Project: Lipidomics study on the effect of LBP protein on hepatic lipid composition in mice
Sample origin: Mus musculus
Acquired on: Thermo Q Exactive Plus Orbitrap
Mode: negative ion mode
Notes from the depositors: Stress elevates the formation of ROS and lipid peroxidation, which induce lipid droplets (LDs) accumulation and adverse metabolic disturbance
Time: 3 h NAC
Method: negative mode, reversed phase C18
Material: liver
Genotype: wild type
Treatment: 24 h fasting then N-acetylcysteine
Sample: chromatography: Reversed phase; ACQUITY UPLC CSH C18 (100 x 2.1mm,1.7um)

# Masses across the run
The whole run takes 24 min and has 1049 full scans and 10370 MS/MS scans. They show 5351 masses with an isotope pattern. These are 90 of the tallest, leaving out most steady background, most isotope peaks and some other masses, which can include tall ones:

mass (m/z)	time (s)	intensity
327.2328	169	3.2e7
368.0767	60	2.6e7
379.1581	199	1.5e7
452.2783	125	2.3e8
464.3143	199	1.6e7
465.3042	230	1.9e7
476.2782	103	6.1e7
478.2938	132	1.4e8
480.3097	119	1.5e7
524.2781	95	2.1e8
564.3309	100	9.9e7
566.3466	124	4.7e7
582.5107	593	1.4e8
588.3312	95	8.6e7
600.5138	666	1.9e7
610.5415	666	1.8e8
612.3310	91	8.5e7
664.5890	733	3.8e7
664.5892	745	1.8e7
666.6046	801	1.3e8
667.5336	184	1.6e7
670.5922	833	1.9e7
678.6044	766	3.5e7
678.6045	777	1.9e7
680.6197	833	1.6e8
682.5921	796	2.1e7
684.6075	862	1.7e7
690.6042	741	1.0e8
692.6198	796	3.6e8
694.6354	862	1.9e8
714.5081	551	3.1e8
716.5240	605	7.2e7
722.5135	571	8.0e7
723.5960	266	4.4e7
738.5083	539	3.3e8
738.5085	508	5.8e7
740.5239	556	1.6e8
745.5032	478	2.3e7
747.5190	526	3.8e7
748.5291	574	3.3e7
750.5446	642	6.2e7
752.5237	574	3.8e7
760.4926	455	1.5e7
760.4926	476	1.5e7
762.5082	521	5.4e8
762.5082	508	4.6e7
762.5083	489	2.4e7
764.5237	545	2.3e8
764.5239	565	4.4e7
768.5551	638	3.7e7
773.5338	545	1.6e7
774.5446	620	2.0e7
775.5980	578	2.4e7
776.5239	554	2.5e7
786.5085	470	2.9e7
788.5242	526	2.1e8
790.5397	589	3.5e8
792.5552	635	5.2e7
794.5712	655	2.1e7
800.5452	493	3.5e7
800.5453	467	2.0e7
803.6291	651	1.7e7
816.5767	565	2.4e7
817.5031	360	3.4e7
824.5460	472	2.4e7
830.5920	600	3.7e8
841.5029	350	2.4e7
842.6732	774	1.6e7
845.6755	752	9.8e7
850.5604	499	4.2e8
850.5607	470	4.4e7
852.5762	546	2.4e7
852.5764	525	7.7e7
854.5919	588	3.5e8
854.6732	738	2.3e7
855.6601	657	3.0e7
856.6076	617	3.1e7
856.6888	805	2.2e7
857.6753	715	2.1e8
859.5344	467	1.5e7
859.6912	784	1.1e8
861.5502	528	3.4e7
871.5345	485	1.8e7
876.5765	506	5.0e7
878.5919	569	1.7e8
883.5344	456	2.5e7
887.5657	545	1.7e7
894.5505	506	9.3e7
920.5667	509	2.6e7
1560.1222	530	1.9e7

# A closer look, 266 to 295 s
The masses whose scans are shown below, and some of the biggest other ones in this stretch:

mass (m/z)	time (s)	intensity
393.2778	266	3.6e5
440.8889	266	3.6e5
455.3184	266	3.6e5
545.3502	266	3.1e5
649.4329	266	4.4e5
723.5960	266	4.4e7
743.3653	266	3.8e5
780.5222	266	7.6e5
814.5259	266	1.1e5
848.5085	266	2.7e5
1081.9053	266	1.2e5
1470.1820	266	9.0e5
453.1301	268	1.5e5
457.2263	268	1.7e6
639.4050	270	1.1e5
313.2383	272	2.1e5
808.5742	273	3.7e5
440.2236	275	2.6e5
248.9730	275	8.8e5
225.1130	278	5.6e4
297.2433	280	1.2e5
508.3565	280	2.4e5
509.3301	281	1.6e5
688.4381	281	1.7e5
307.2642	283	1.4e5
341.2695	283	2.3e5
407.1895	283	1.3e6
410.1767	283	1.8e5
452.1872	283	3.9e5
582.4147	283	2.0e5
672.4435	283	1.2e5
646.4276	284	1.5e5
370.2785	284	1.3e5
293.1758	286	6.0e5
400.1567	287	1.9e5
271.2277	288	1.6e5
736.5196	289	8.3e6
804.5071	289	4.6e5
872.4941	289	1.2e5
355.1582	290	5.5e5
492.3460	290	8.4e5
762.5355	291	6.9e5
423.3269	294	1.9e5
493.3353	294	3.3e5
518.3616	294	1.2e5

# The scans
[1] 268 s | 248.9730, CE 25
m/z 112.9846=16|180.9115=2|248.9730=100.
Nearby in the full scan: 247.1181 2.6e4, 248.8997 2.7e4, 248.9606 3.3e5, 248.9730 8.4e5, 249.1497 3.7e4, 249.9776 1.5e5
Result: Reads as inorganic or metal-containing ion. A better scan would help confirm this. Confidence 0.78.

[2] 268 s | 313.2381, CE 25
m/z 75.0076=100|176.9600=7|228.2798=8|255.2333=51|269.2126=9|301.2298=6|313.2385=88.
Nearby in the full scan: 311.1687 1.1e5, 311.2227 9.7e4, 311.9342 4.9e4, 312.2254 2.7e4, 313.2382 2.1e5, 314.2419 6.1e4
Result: C18H33O4-; most likely C18H34O4 as [M-H]-. No structure assigned.

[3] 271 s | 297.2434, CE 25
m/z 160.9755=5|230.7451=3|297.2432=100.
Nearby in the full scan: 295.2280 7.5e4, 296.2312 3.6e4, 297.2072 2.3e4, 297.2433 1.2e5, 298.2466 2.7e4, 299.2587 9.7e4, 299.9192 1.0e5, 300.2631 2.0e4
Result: Tentative composition C18H33O3-. A better scan would help confirm this.

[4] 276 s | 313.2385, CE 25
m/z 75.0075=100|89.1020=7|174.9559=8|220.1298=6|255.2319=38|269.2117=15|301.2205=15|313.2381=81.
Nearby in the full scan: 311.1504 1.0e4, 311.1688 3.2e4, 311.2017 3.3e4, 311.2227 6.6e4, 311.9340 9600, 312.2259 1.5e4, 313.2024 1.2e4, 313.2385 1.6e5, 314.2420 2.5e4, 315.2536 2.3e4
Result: C18H33O4-; most likely C18H34O4 as [M-H]-. No structure assigned.

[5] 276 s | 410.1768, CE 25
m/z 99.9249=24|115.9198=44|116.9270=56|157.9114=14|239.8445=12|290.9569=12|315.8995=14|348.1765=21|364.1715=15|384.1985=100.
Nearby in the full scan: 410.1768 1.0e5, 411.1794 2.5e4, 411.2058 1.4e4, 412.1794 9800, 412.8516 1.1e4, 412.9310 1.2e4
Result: Probably not a sample metabolite as such: iron adduct ion, FeC17H37NO4Cl-. Confidence 0.70.

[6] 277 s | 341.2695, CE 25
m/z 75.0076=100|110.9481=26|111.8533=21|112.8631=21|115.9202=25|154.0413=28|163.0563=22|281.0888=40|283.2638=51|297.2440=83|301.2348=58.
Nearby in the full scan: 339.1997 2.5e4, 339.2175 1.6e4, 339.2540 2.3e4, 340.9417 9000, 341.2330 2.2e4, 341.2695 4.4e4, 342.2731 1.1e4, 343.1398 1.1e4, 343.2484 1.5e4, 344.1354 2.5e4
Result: Tentative composition C20H37O4-.

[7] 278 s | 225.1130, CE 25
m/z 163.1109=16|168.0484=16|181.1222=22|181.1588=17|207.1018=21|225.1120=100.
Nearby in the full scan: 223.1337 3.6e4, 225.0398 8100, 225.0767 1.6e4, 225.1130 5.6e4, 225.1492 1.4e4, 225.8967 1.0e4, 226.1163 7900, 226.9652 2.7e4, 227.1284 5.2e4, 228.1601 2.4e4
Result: Tentative composition C12H17O4-. The call may need more than this one scan.

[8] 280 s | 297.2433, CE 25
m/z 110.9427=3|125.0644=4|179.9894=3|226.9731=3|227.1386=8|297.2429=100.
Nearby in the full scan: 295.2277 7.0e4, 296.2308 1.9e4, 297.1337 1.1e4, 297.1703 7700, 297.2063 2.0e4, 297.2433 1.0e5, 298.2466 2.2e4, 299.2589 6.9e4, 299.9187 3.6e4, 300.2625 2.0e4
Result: Tentative composition C18H33O3-. A better scan would help confirm this.

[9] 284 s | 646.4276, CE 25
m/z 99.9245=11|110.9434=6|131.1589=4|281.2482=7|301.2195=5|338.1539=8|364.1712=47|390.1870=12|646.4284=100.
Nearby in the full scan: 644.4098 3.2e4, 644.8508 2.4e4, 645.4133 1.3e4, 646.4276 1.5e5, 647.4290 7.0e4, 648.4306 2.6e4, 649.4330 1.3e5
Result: Ranked ion formulas (unconfirmed): C44H56NO3-, score 0.23.

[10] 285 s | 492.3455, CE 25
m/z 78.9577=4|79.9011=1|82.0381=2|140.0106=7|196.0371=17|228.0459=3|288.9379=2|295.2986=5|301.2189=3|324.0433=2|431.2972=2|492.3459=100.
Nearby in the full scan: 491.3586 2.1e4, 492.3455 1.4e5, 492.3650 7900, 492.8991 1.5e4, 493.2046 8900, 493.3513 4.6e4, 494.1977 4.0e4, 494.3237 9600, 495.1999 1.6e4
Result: Ion formula C25H51NO6P-; adduct and structure open.

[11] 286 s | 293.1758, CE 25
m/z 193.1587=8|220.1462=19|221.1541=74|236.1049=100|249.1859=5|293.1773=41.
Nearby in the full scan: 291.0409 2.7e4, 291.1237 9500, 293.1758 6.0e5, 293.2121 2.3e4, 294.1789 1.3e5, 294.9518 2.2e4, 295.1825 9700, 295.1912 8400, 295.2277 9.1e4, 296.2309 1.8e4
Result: Ion formula C17H25O4-; adduct and structure open. Confidence 1.00.
Assigned peaks: 193.1587 C13H21O-; 220.1462 C14H20O2-•; 221.1541 C14H21O2- loss of C3H4O2; 236.1049 C13H16O4-•; 249.1859 C16H25O2- loss of CO2; 293.1773 C17H25O4- (precursor)

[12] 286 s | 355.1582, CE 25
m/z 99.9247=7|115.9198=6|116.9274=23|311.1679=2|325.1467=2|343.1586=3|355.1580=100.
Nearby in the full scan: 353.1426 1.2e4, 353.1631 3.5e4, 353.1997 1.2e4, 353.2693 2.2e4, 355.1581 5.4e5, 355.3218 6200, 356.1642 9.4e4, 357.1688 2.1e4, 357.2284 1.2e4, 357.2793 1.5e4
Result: Probably not a sample metabolite as such: iron adduct ion, FeC17H31O4-. Confidence 0.54.

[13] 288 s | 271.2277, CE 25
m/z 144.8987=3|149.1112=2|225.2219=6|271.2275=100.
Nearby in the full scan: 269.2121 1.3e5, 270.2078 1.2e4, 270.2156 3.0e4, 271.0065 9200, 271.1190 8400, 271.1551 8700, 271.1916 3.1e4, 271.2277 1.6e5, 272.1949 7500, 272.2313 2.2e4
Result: Tentative composition C16H31O3-. Confidence 0.88. Likely class: Fatty Acyls.
Assigned peaks: 225.2219 C15H29O- loss of CH2O2; 271.2275 C16H31O3- (precursor)

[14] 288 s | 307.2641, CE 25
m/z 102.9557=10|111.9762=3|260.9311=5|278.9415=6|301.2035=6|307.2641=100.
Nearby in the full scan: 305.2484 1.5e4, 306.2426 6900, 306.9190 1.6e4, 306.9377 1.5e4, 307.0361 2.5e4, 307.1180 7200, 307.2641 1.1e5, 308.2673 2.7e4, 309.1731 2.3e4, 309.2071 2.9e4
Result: Tentative composition C20H35O2-. A better scan would help confirm this.

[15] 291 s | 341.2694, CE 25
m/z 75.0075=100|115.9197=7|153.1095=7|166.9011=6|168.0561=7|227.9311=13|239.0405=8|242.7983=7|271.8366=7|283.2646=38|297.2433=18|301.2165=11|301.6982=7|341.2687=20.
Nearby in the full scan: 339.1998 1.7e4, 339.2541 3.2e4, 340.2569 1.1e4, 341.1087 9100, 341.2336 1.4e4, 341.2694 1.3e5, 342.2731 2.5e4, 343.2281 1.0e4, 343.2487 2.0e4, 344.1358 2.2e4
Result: Tentative composition C20H37O4-. A better scan would help confirm this.

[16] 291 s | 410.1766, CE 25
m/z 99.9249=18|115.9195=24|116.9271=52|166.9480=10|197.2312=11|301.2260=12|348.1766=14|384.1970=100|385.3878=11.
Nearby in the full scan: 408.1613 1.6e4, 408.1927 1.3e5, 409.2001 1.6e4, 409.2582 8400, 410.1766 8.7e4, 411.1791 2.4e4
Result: Probably not a sample metabolite as such: iron adduct ion, FeC17H37NO4Cl-. Confidence 0.70.

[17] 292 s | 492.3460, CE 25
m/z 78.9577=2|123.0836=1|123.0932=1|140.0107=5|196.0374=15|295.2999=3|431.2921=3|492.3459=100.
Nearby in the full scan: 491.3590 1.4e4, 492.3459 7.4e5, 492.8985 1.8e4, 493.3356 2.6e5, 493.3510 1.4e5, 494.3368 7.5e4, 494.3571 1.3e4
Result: Ion formula C25H51NO6P-; adduct and structure open. Confidence 0.98.
Assigned peaks: 196.0374 C5H11NO5P-; 295.2999 C20H39O-; 431.2921 C23H44O5P- loss of C2H7NO; 492.3459 C25H51NO6P- (precursor)

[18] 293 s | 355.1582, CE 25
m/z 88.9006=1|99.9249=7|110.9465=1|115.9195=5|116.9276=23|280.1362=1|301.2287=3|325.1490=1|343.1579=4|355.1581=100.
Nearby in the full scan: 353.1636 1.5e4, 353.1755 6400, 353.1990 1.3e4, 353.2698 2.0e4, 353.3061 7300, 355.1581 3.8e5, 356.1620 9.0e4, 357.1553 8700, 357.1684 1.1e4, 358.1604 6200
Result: Probably not a sample metabolite as such: iron adduct ion, FeC17H31O4-. Confidence 0.54.

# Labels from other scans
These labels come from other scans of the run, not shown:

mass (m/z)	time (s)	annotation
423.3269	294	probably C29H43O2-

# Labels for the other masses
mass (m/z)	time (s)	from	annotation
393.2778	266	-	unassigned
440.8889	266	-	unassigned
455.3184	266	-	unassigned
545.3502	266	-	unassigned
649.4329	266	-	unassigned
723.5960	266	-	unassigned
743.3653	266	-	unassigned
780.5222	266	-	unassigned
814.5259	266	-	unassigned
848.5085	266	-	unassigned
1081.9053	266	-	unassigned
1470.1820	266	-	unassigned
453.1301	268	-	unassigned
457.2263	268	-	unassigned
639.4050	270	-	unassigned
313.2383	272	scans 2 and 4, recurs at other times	probably C18H34O4 [M-H]- (perhaps background, or a peak's tail)
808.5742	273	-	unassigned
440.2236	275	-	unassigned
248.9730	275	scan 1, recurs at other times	probably an inorganic or metal-containing ion (perhaps background, or a peak's tail)
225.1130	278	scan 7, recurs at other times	tentatively C12H17O4- (perhaps background, or a peak's tail)
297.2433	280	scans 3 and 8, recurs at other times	tentatively C18H33O3- (perhaps background, or a peak's tail)
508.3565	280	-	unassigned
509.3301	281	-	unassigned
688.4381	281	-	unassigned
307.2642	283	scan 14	tentatively C20H35O2-
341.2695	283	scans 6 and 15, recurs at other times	tentatively C20H37O4- (perhaps background, or a peak's tail)
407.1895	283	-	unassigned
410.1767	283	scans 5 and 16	probably an iron adduct ion
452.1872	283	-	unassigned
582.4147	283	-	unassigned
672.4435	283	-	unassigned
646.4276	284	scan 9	unassigned
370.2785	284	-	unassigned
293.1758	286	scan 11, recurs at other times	C17H25O4- (perhaps background, or a peak's tail)
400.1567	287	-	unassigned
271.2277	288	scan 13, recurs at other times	tentatively C16H31O3- (perhaps background, or a peak's tail)
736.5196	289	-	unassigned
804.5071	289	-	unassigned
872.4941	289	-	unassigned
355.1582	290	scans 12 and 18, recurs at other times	probably an iron adduct ion (perhaps background, or a peak's tail)
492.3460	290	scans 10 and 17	probably C25H51NO6P-
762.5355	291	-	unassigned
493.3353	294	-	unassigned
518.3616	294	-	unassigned